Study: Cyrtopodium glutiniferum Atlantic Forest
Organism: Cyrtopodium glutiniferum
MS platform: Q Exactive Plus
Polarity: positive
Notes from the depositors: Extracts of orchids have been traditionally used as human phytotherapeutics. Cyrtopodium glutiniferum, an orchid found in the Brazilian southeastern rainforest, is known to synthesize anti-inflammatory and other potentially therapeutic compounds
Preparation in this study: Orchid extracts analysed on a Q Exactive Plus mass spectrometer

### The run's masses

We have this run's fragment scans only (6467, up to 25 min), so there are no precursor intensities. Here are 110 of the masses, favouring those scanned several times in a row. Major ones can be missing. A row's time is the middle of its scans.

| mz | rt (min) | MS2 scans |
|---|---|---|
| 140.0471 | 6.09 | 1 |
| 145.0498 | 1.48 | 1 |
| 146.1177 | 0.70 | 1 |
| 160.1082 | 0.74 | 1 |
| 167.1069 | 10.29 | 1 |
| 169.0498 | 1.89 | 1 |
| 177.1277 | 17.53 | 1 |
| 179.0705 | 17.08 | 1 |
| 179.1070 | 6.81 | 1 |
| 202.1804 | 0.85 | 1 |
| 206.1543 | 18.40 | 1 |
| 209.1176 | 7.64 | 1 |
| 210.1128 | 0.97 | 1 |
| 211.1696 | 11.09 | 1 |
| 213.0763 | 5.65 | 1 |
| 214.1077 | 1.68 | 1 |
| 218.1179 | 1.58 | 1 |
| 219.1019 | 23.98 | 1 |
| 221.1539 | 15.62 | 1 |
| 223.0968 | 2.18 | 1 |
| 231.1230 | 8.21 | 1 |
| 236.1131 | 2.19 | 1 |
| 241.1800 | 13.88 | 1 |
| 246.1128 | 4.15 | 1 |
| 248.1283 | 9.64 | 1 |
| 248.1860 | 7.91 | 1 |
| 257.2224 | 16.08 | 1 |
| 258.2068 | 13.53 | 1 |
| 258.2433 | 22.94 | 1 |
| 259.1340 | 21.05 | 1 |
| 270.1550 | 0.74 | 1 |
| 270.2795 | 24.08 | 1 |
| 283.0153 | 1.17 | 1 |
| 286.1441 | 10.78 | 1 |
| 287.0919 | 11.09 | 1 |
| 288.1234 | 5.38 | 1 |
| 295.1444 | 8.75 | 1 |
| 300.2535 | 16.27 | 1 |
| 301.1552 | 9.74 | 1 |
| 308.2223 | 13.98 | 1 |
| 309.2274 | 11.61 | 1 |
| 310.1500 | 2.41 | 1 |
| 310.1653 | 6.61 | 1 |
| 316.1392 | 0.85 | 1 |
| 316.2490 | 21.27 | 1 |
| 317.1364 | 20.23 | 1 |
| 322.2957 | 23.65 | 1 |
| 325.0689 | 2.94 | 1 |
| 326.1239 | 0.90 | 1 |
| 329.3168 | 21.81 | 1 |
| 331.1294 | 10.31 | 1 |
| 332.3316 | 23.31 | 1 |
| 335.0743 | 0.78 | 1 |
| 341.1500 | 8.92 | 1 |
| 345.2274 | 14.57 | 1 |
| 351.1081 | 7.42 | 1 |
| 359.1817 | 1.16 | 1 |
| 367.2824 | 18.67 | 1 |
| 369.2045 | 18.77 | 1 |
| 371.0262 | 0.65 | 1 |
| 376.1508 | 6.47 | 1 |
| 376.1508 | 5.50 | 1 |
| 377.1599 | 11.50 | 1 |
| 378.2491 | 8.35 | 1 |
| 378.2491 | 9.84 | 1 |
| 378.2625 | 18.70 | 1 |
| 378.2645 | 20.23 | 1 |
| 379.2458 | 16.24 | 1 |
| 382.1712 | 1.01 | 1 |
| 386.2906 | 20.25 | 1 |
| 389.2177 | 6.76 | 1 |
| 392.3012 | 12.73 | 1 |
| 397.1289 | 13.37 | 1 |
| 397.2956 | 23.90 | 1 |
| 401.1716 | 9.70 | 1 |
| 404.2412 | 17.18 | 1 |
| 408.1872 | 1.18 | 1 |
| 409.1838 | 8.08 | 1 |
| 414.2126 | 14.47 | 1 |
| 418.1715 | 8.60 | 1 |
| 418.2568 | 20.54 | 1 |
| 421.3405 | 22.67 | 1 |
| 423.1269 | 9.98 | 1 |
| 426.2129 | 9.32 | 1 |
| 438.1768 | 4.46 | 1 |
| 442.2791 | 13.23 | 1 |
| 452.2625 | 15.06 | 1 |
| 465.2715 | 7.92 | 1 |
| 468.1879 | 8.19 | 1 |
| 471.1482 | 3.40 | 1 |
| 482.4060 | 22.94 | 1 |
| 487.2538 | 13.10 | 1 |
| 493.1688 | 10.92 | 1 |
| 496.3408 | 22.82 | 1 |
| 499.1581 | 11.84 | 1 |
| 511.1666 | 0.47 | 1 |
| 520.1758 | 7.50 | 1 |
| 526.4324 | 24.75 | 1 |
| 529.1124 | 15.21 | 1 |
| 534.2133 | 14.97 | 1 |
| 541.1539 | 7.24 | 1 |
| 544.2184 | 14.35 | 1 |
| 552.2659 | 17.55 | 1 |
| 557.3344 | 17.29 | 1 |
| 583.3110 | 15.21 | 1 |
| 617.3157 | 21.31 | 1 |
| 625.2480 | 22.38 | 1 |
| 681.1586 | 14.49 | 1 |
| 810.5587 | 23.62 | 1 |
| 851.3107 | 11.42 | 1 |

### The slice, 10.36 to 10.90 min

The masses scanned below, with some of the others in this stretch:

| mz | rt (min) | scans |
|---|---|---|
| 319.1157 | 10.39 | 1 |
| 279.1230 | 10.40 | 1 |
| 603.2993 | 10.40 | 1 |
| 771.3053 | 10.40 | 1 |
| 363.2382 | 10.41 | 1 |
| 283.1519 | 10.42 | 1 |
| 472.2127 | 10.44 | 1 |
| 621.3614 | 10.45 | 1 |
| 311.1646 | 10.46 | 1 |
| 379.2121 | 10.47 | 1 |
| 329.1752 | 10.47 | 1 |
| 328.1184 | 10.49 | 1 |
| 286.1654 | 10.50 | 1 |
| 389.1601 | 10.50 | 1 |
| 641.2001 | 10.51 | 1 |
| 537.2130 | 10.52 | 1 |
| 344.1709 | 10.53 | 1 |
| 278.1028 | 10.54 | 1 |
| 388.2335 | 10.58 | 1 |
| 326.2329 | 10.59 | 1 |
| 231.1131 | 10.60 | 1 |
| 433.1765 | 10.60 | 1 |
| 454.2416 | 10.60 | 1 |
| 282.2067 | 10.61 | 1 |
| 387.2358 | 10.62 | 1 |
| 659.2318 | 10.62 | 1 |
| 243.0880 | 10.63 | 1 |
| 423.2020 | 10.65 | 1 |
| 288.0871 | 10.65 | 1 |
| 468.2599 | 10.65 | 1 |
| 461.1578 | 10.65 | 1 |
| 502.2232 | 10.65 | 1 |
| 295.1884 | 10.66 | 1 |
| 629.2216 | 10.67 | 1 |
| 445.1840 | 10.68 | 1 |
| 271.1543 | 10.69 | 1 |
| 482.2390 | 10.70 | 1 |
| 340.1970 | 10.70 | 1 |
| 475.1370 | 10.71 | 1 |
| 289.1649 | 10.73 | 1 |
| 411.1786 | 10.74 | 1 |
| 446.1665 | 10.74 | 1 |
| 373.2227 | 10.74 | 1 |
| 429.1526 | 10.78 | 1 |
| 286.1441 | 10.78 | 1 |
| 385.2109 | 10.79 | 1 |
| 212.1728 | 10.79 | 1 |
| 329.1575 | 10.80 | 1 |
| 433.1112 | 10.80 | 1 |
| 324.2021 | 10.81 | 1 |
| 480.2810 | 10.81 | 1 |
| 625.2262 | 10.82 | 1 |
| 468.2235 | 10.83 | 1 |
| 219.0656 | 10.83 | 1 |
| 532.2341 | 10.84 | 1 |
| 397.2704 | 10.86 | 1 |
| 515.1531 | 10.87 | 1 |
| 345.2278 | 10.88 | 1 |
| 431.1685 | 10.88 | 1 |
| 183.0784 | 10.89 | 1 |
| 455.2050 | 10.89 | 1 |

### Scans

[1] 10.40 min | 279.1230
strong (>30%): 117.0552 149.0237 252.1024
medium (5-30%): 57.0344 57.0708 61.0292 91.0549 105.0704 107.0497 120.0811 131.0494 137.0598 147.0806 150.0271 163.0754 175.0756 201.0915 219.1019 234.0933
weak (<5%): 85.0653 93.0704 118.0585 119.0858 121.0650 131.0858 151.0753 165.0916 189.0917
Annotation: Composition C15H19O5+; not identified further. Estimated probability 1.00.
Peak assignments: 57.0344: C3H5O+; 57.0708: C4H9+; 61.0292: C2H5O2+; 85.0653: C5H9O+; 91.0549: C7H7+; 93.0704: C7H9+; 105.0704: C8H9+; 107.0497: C7H7O+; 117.0552: C5H9O3+; 119.0858: C9H11+; 121.0650: C8H9O+; 131.0494: C9H7O+; 131.0858: C10H11+; 137.0598: C8H9O2+; 147.0806: C10H11O+; 149.0237: C8H5O3+; 151.0753: C9H11O2+; 163.0754: C10H11O2+; 165.0916: C10H13O2+; 175.0756: C11H11O2+; 189.0917: C12H13O2+; 201.0915: C13H13O2+; 219.1019: C13H15O3+

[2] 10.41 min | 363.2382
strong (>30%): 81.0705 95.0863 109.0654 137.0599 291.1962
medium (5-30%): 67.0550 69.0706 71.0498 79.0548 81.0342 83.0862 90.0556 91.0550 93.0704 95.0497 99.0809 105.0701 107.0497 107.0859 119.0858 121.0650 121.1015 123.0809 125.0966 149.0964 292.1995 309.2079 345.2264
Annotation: Ion C18H35O7+, likely [M+H]+ of C18H34O7; structure open. Estimated probability 0.92.
Peak assignments: 67.0550: C5H7+; 69.0706: C5H9+; 71.0498: C4H7O+; 79.0548: C6H7+; 81.0342: C5H5O+; 81.0705: C6H9+; 83.0862: C6H11+; 91.0550: C7H7+; 93.0704: C7H9+; 95.0497: C6H7O+; 95.0863: C7H11+; 99.0809: C6H11O+; 105.0701: C8H9+; 107.0497: C7H7O+; 107.0859: C8H11+; 109.0654: C7H9O+; 119.0858: C9H11+; 121.0650: C8H9O+; 121.1015: C9H13+; 123.0809: C8H11O+; 125.0966: C8H13O+; 137.0599: C8H9O2+; 149.0964: C10H13O+; 291.1962: C18H27O3+; 309.2079: C18H29O4+

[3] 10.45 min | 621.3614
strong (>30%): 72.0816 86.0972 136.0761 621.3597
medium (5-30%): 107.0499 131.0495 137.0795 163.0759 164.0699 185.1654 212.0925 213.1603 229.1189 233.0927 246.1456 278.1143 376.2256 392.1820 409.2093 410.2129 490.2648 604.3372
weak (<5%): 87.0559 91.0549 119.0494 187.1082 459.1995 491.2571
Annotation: Ion C30H49N6O8+, likely [M+H]+ of C30H48N6O8; structure open. Estimated probability 1.00.
Peak assignments: 72.0816: C4H10N+; 86.0972: C5H12N+; 87.0559: C3H7N2O+; 91.0549: C7H7+; 107.0499: C7H7O+; 119.0494: C8H7O+; 131.0495: C9H7O+; 136.0761: C8H10NO+; 163.0759: C10H11O2+; 164.0699: C7H8N4O+•; 185.1654: C10H21N2O+; 187.1082: C8H15N2O3+; 212.0925: C10H14NO4+; 213.1603: C11H21N2O2+; 229.1189: C10H17N2O4+; 233.0927: C12H13N2O3+; 246.1456: C10H20N3O4+; 278.1143: C13H16N3O4+; 376.2256: C20H30N3O4+; 409.2093: C19H29N4O6+; 604.3372: C30H46N5O8+; 621.3597: precursor

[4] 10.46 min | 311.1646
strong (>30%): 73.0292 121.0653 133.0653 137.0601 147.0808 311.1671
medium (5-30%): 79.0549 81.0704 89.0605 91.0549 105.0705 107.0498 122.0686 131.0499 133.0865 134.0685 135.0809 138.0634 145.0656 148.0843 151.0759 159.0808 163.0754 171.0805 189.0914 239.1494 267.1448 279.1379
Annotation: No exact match. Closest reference: Secoisolariciresinol, COc1cc(CC(CO)C(CO)Cc2ccc(O)c(OC)c2)ccc1O ([M+H-2H2O]+ 327.1591), shifted by -15.9949 (-O). Ion formula C20H23O3+. The scaffold is a hypothesis.
Peak assignments: 79.0549: C6H7+; 91.0549: C7H7+; 105.0705: C8H9+; 107.0498: C7H7O+; 121.0653: C8H9O+; 131.0499: C9H7O+; 133.0653: C9H9O+; 135.0809: C9H11O+; 137.0601: C8H9O2+; 145.0656: C10H9O+; 147.0808: C10H11O+; 151.0759: C9H11O2+; 159.0808: C11H11O+; 163.0754: C10H11O2+; 171.0805: C12H11O+; 189.0914: C12H13O2+; 311.1671: precursor

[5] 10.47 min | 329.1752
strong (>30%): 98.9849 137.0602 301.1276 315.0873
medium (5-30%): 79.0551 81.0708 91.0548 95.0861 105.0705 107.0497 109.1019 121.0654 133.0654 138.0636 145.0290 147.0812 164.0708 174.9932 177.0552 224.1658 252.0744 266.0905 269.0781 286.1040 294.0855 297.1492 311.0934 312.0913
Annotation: Ion formula probably C20H25O4+.

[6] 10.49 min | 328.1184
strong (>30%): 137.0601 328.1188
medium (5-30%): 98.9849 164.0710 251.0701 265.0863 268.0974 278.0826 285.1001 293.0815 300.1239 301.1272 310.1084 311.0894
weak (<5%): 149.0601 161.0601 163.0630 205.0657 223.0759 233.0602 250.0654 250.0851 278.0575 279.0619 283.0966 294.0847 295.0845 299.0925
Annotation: Ion formula probably C18H18NO5+. Estimated probability 0.82.
Peak assignments: 137.0601: C8H9O2+; 149.0601: C9H9O2+; 161.0601: C10H9O2+; 163.0630: C9H9NO2+•; 164.0710: C9H10NO2+; 205.0657: C15H9O+; 223.0759: C15H11O2+; 233.0602: C16H9O2+; 265.0863: C17H13O3+; 268.0974: C16H14NO3+; 278.0826: C17H12NO3+; 285.1001: C16H15NO4+•; 293.0815: C18H13O4+; 299.0925: C17H15O5+; 300.1239: C17H18NO4+; 310.1084: C18H16NO4+; 328.1188: precursor

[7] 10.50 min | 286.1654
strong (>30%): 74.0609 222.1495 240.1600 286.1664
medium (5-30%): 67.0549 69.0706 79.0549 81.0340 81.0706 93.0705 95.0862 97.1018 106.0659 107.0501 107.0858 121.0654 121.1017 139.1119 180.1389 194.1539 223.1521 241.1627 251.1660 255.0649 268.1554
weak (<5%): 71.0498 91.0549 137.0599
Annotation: Composition C14H24NO5+; not identified further. Estimated probability 0.99.
Peak assignments: 67.0549: C5H7+; 69.0706: C5H9+; 71.0498: C4H7O+; 74.0609: C3H8NO+; 79.0549: C6H7+; 81.0340: C5H5O+; 81.0706: C6H9+; 91.0549: C7H7+; 93.0705: C7H9+; 95.0862: C7H11+; 97.1018: C7H13+; 106.0659: C7H8N+; 107.0501: C7H7O+; 107.0858: C8H11+; 121.0654: C8H9O+; 121.1017: C9H13+; 137.0599: C8H9O2+; 139.1119: C9H15O+; 180.1389: C11H18NO+; 194.1539: C12H20NO+; 222.1495: C13H20NO2+; 240.1600: C13H22NO3+; 268.1554: C14H22NO4+; 286.1664: precursor

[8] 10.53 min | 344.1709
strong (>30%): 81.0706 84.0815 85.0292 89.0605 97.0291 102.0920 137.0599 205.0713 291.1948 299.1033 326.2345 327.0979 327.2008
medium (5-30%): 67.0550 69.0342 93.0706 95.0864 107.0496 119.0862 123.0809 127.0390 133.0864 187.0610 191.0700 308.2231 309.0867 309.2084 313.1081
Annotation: Composition C16H26NO7+; not identified further. Estimated probability 0.99.
Peak assignments: 67.0550: C5H7+; 69.0342: C4H5O+; 81.0706: C6H9+; 85.0292: C4H5O2+; 89.0605: C4H9O2+; 93.0706: C7H9+; 95.0864: C7H11+; 97.0291: C5H5O2+; 107.0496: C7H7O+; 119.0862: C9H11+; 123.0809: C8H11O+; 127.0390: C6H7O3+; 133.0864: C6H13O3+; 137.0599: C8H9O2+; 187.0610: C8H11O5+; 205.0713: C8H13O6+

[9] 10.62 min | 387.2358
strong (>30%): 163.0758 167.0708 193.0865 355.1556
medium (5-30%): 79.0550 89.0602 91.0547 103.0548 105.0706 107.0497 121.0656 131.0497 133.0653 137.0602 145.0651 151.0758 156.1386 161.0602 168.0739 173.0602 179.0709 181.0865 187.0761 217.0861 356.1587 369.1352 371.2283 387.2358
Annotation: Ion C18H36NaO7+, likely [M+Na]+ of C18H36O7; structure open. Estimated probability 0.92. Likely class: Fatty Acyls. Another ion of the same compound would help confirm this.
Peak assignments: 79.0550: C6H7+; 89.0602: C4H9O2+; 91.0547: C7H7+; 103.0548: C8H7+; 105.0706: C8H9+; 107.0497: C7H7O+; 121.0656: C8H9O+; 131.0497: C9H7O+; 133.0653: C9H9O+; 137.0602: C8H9O2+; 145.0651: C10H9O+; 151.0758: C9H11O2+; 161.0602: C10H9O2+; 163.0758: C10H11O2+; 167.0708: C9H11O3+; 179.0709: C10H11O3+; 181.0865: C10H13O3+; 193.0865: C11H13O3+; 387.2358: precursor

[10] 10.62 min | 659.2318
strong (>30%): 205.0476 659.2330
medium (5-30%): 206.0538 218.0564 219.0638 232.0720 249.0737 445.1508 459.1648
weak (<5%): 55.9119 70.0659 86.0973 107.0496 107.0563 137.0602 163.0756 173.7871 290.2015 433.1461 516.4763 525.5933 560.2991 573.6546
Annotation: Ion C31H40NaO14+, likely [M+Na]+ of C31H40O14; structure open. Estimated probability 0.95. Likely class: Dibenzylbutane lignans.
Peak assignments: 107.0496: C7H7O+; 137.0602: C8H9O2+; 205.0476: C9H10NaO4+; 218.0564: C10H11NaO4+•; 219.0638: C10H12NaO4+; 249.0737: C11H14NaO5+; 445.1508: C23H25O9+; 459.1648: C22H28NaO9+; 659.2330: precursor
Possible structures for C31H40O14 [M+Na]+ (probability): COc1cc(C(O)C(CO)Oc2ccc(C(O)C(CO)Oc3c(OC)cc(C(O)C(O)CO)cc3OC)cc2OC)ccc1O (9%); COc1cc(C(O)C(CO)Oc2c(OC)cc(C(O)C(CO)Oc3c(OC)cc(CO)cc3OC)cc2OC)cc(OC)c1O (in silico) (3%); none of these (88%)

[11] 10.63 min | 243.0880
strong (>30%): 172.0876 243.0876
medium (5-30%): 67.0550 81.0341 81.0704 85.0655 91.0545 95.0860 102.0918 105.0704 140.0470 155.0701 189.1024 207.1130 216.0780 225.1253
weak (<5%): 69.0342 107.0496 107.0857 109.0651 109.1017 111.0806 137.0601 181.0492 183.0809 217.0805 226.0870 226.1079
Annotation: [M+H]+ of C12H10N4O2; best candidate, uncertain: lumichrome, Cc1cc2nc3[nH]c(=O)[nH]c(=O)c3nc2cc1C. Estimated probability 0.61. Likely class: Pteridines and derivatives.
Peak assignments: 67.0550: C5H7+; 69.0342: C4H5O+; 81.0341: C5H5O+; 91.0545: C7H7+; 105.0704: C8H9+; 107.0496: C7H7O+; 137.0601: C8H9O2+; 140.0470: C5H6N3O2+; 172.0876: C10H10N3+; 216.0780: C11H10N3O2+; 243.0876: precursor
Possible structures for C12H10N4O2 [M+H]+ (probability): lumichrome, Cc1cc2nc3[nH]c(=O)[nH]c(=O)c3nc2cc1C (61%); 9,10-dimethylbenzo[g]pteridine-2,4-dione, Cc1cccc2nc3c(=O)[nH]c(=O)nc-3n(C)c12 (4%); none of these (35%)

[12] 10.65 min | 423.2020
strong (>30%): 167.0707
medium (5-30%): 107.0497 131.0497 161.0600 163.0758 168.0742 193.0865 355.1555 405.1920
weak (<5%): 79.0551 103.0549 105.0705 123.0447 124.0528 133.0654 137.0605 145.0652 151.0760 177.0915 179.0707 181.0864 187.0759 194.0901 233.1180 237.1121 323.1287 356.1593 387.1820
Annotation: [M+H]+ of C22H30O8; best candidate, uncertain: 5,5'-Dimethoxysecoisolariciresinol, COc1cc(CC(CO)C(CO)Cc2cc(OC)c(O)c(OC)c2)cc(OC)c1O. Estimated probability 0.57. Likely class: Dibenzylbutane lignans.
Peak assignments: 107.0497: C7H7O+; 131.0497: C9H7O+; 133.0654: C9H9O+; 161.0600: C10H9O2+; 163.0758: C10H11O2+; 167.0707: C9H11O3+; 193.0865: C11H13O3+; 355.1555: C21H23O5+; 387.1820: C22H27O6+; 405.1920: C22H29O7+
Possible structures for C22H30O8 [M+H]+ (probability): 5,5'-Dimethoxysecoisolariciresinol, COc1cc(CC(CO)C(CO)Cc2cc(OC)c(O)c(OC)c2)cc(OC)c1O (57%); none of these (43%)

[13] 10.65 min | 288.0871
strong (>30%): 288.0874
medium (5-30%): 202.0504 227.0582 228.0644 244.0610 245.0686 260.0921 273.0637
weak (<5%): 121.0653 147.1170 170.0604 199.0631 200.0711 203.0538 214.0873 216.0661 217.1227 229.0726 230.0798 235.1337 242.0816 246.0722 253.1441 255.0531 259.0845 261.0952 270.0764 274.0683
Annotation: Ion C15H14NO5+, likely [M+H]+ of C15H13NO5; structure open. Estimated probability 0.97.
Peak assignments: 121.0653: C8H9O+; 170.0604: C11H8NO+; 199.0631: C12H9NO2+•; 200.0711: C12H10NO2+; 202.0504: C11H8NO3+; 214.0873: C13H12NO2+; 216.0661: C12H10NO3+; 227.0582: C13H9NO3+•; 242.0816: C14H12NO3+; 244.0610: C13H10NO4+; 245.0686: C13H11NO4+•; 255.0531: C14H9NO4+•; 259.0845: C14H13NO4+•; 260.0921: C14H14NO4+; 273.0637: C14H11NO5+•; 288.0874: precursor

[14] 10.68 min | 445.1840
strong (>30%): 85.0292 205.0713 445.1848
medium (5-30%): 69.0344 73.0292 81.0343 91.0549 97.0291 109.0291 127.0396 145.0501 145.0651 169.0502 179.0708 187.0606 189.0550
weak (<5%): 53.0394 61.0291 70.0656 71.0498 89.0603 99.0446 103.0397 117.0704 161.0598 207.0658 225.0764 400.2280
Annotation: Appears at about the same time as scan 12, and the two masses fit one molecule, C22H30O8, as [M+H]+ there and [M+Na]+ here. That would make the ion C22H30NaO8+.
Peak assignments: 61.0291: C2H5O2+; 69.0344: C4H5O+; 73.0292: C3H5O2+; 81.0343: C5H5O+; 85.0292: C4H5O2+; 91.0549: C7H7+; 97.0291: C5H5O2+; 99.0446: C5H7O2+; 109.0291: C6H5O2+; 127.0396: C6H7O3+; 145.0501: C6H9O4+; 145.0651: C10H9O+; 169.0502: C8H9O4+; 179.0708: C10H11O3+; 187.0606: C8H11O5+; 189.0550: C11H9O3+; 205.0713: C8H13O6+; 207.0658: C11H11O4+; 225.0764: C11H13O5+; 445.1848: precursor

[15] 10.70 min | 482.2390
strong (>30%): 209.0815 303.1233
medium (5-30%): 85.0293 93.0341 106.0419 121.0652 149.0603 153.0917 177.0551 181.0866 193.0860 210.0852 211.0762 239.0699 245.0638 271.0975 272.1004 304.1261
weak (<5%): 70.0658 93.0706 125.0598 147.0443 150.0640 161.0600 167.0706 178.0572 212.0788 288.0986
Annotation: Ion C24H36NO9+, likely [M+NH4]+ of C24H32O9; structure open. Estimated probability 0.92.
Peak assignments: 85.0293: C4H5O2+; 93.0341: C6H5O+; 121.0652: C8H9O+; 149.0603: C9H9O2+; 153.0917: C9H13O2+; 177.0551: C10H9O3+; 181.0866: C10H13O3+; 193.0860: C11H13O3+; 209.0815: C11H13O4+; 211.0762: C14H11O2+; 303.1233: C17H19O5+

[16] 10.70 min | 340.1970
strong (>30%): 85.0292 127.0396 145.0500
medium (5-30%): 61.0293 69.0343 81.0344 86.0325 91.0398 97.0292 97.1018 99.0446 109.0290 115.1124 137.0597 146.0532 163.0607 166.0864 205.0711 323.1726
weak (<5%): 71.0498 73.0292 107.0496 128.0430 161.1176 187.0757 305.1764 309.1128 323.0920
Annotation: Ion C14H30NO8+, likely [M+NH4]+ of C14H26O8; structure open. Estimated probability 0.97. Likely class: Fatty Acyls.
Peak assignments: 61.0293: C2H5O2+; 69.0343: C4H5O+; 71.0498: C4H7O+; 81.0344: C5H5O+; 85.0292: C4H5O2+; 91.0398: C3H7O3+; 97.0292: C5H5O2+; 97.1018: C7H13+; 99.0446: C5H7O2+; 107.0496: C7H7O+; 109.0290: C6H5O2+; 115.1124: C7H15O+; 127.0396: C6H7O3+; 137.0597: C8H9O2+; 145.0500: C6H9O4+; 161.1176: C8H17O3+; 163.0607: C6H11O5+; 166.0864: C9H12NO2+; 323.1726: C14H27O8+
Possible structures for C14H26O8 [M+NH4]+ (probability): CCCCCCC(OC1OC(CO)C(O)C(O)C1O)C(=O)O (in silico) (13%); none of these (87%)

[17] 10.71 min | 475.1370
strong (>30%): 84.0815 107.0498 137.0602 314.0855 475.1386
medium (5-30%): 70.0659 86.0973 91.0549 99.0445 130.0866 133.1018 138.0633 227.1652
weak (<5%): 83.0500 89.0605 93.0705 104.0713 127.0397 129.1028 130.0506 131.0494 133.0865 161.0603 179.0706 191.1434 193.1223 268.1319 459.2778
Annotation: By mass alone: 133.1018 C10H13+, 130.0866 C6H12NO2+, 107.0498 C7H7O+, 99.0445 C5H7O2+, 91.0549 C7H7+, 86.0973 C5H12N+, 84.0815 C5H10N+, 70.0659 C4H8N+. Often a marker: 84.0815 (lysine or pipecolate immonium); isomers are possible.

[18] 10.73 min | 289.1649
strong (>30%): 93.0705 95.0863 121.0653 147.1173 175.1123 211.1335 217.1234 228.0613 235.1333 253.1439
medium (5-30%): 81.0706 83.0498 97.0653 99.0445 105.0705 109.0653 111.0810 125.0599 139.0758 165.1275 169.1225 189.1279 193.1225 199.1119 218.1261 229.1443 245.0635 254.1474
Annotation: Ion C14H25O6+, likely [M+H]+ of C14H24O6; structure open. Estimated probability 0.97.
Peak assignments: 81.0706: C6H9+; 83.0498: C5H7O+; 93.0705: C7H9+; 95.0863: C7H11+; 97.0653: C6H9O+; 99.0445: C5H7O2+; 105.0705: C8H9+; 109.0653: C7H9O+; 111.0810: C7H11O+; 121.0653: C8H9O+; 125.0599: C7H9O2+; 139.0758: C8H11O2+; 147.1173: C11H15+; 165.1275: C11H17O+; 169.1225: C10H17O2+; 175.1123: C12H15O+; 189.1279: C13H17O+; 193.1225: C12H17O2+; 199.1119: C14H15O+; 211.1335: C12H19O3+; 217.1234: C14H17O2+; 229.1443: C12H21O4+; 235.1333: C14H19O3+; 253.1439: C14H21O4+
Possible structures for C14H24O6 [M+H]+ (probability): 3,10-dihydroxy-4,9-dimethyldodec-6-enedioic acid, CC(CC=CCC(C)C(O)CC(=O)O)C(O)CC(=O)O (15%); none of these (85%)

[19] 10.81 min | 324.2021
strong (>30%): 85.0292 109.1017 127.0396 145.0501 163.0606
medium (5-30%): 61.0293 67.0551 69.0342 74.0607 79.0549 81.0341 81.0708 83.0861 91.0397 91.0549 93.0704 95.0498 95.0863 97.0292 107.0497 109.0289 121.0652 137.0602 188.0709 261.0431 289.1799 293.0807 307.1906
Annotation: Ion C14H30NO7+, likely [M+NH4]+ of C14H26O7; structure open. Estimated probability 0.95.
Peak assignments: 61.0293: C2H5O2+; 67.0551: C5H7+; 69.0342: C4H5O+; 79.0549: C6H7+; 81.0341: C5H5O+; 81.0708: C6H9+; 83.0861: C6H11+; 85.0292: C4H5O2+; 91.0397: C3H7O3+; 91.0549: C7H7+; 93.0704: C7H9+; 95.0498: C6H7O+; 95.0863: C7H11+; 97.0292: C5H5O2+; 107.0497: C7H7O+; 109.0289: C6H5O2+; 109.1017: C8H13+; 121.0652: C8H9O+; 127.0396: C6H7O3+; 137.0602: C8H9O2+; 145.0501: C6H9O4+; 163.0606: C6H11O5+

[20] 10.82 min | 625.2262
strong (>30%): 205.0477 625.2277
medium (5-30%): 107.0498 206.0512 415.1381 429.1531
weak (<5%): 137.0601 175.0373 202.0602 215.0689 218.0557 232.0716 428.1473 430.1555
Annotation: Ion C31H38NaO12+, likely [M+Na]+ of C31H38O12; structure open. Estimated probability 0.94.
Peak assignments: 107.0498: C7H7O+; 205.0477: C9H10NaO4+; 415.1381: C20H24NaO8+; 429.1531: C21H26NaO8+; 625.2277: precursor

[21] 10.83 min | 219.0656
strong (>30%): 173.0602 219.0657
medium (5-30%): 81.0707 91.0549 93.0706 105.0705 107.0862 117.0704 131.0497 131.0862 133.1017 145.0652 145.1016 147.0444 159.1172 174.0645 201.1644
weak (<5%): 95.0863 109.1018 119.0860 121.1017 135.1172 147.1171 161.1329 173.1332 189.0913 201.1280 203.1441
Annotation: Ion C12H11O4+, likely [M+H]+ of C12H10O4; structure open. Estimated probability 0.77.
Peak assignments: 91.0549: C7H7+; 105.0705: C8H9+; 117.0704: C9H9+; 119.0860: C9H11+; 131.0497: C9H7O+; 131.0862: C10H11+; 145.0652: C10H9O+; 147.0444: C9H7O2+; 173.0602: C11H9O2+; 219.0657: precursor

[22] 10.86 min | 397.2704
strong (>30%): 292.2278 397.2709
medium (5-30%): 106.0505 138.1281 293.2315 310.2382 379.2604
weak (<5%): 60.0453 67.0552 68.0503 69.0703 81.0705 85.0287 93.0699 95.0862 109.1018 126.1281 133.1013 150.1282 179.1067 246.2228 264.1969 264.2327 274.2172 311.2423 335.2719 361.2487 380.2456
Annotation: Ion C21H37N2O5+, likely [M+H]+ of C21H36N2O5; structure open. Estimated probability 0.85. Likely class: Carboxylic acids and derivatives.
Peak assignments: 60.0453: C2H6NO+; 67.0552: C5H7+; 68.0503: C4H6N+; 106.0505: C3H8NO3+; 138.1281: C9H16N+; 264.2327: C17H30NO+; 292.2278: C18H30NO2+; 310.2382: C18H32NO3+; 379.2604: C21H35N2O4+; 380.2456: C21H34NO5+; 397.2709: precursor

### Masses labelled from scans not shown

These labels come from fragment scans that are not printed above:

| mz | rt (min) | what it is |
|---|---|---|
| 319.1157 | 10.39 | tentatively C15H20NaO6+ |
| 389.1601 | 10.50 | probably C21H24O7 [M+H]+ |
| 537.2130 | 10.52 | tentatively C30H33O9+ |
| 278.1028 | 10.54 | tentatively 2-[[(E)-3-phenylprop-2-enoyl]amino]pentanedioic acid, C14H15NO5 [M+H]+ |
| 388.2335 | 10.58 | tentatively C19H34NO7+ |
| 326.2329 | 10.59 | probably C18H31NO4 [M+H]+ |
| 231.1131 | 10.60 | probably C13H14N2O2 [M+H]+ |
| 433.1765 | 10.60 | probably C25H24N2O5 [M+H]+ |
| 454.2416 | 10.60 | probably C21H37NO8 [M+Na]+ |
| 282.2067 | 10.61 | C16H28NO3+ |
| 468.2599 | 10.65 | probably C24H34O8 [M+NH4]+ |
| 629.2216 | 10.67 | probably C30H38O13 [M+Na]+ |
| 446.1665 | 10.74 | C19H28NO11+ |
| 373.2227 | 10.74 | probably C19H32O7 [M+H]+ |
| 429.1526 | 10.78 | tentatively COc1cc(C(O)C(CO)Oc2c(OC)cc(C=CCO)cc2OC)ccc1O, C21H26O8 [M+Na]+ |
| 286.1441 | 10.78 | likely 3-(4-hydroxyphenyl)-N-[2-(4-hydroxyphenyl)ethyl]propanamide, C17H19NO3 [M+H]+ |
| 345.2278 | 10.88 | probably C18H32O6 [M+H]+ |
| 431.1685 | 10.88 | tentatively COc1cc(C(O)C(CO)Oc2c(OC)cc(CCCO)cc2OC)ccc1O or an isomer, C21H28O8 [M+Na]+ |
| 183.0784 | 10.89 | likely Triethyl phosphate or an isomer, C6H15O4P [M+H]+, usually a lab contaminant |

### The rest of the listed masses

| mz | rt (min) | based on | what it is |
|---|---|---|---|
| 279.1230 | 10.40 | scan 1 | C15H19O5+ |
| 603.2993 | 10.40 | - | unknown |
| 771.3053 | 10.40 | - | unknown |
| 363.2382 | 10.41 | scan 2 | probably C18H34O7 [M+H]+ |
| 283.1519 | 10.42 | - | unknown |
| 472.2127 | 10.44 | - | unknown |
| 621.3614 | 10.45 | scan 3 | probably C30H48N6O8 [M+H]+ |
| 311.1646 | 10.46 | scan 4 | C20H23O3+ |
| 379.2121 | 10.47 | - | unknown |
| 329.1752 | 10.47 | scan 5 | tentatively C20H25O4+ |
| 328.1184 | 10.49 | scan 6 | tentatively C18H18NO5+ |
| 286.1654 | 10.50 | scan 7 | C14H24NO5+ |
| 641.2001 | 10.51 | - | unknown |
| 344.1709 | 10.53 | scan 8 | C16H26NO7+ |
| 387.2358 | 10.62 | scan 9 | probably C18H36O7 [M+Na]+ |
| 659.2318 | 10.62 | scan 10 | probably C31H40O14 [M+Na]+ |
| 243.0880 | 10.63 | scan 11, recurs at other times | tentatively lumichrome, C12H10N4O2 [M+H]+ (perhaps background, or a peak's tail) |
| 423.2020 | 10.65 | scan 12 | tentatively 5,5'-Dimethoxysecoisolariciresinol, C22H30O8 [M+H]+ |
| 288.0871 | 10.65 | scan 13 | probably C15H13NO5 [M+H]+ |
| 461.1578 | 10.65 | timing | probably [M+K]+ of the molecule that gives 423.2020 (tentatively 5,5'-Dimethoxysecoisolariciresinol) |
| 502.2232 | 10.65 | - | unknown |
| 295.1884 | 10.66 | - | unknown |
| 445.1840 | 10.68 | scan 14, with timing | probably [M+Na]+ of the molecule that gives 423.2020 (tentatively 5,5'-Dimethoxysecoisolariciresinol) |
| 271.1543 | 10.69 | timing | probably [M+H-H2O]+ of the molecule that gives 289.1649 (C14H24O6) |
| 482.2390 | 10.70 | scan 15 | probably C24H32O9 [M+NH4]+ |
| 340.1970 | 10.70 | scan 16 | probably C14H26O8 [M+NH4]+ |
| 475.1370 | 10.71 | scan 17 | unknown |
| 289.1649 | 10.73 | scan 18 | probably C14H24O6 [M+H]+ |
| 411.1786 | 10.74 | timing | probably [M+K]+ of the molecule that gives 373.2227 (C19H32O7) |
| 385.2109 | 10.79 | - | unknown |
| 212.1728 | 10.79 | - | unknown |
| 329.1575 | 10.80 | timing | probably [M+Na]+ of the molecule that gives 324.2021 (C14H26O7) |
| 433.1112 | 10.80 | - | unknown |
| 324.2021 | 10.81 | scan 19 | probably C14H26O7 [M+NH4]+ |
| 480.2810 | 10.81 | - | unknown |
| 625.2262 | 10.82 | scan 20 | probably C31H38O12 [M+Na]+ |
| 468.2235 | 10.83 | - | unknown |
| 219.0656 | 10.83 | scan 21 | probably C12H10O4 [M+H]+ |
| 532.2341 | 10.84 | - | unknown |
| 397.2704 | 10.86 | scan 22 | probably C21H36N2O5 [M+H]+ |
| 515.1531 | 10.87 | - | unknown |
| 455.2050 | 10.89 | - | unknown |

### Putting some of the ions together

- At 10.65 min, 3 masses probably come from one molecule, tentatively 5,5'-Dimethoxysecoisolariciresinol (C22H30O8): 423.2020 [M+H]+, 445.1840 [M+Na]+ and 461.1578 [M+K]+.
- At 10.73 min, 2 masses probably come from one molecule, C14H24O6: 289.1649 [M+H]+ and 271.1543 [M+H-H2O]+.
- At 10.74 min, 2 masses probably come from one molecule, C19H32O7: 373.2227 [M+H]+ and 411.1786 [M+K]+.
- At 10.81 min, 2 masses probably come from one molecule, C14H26O7: 324.2021 [M+NH4]+ and 329.1575 [M+Na]+.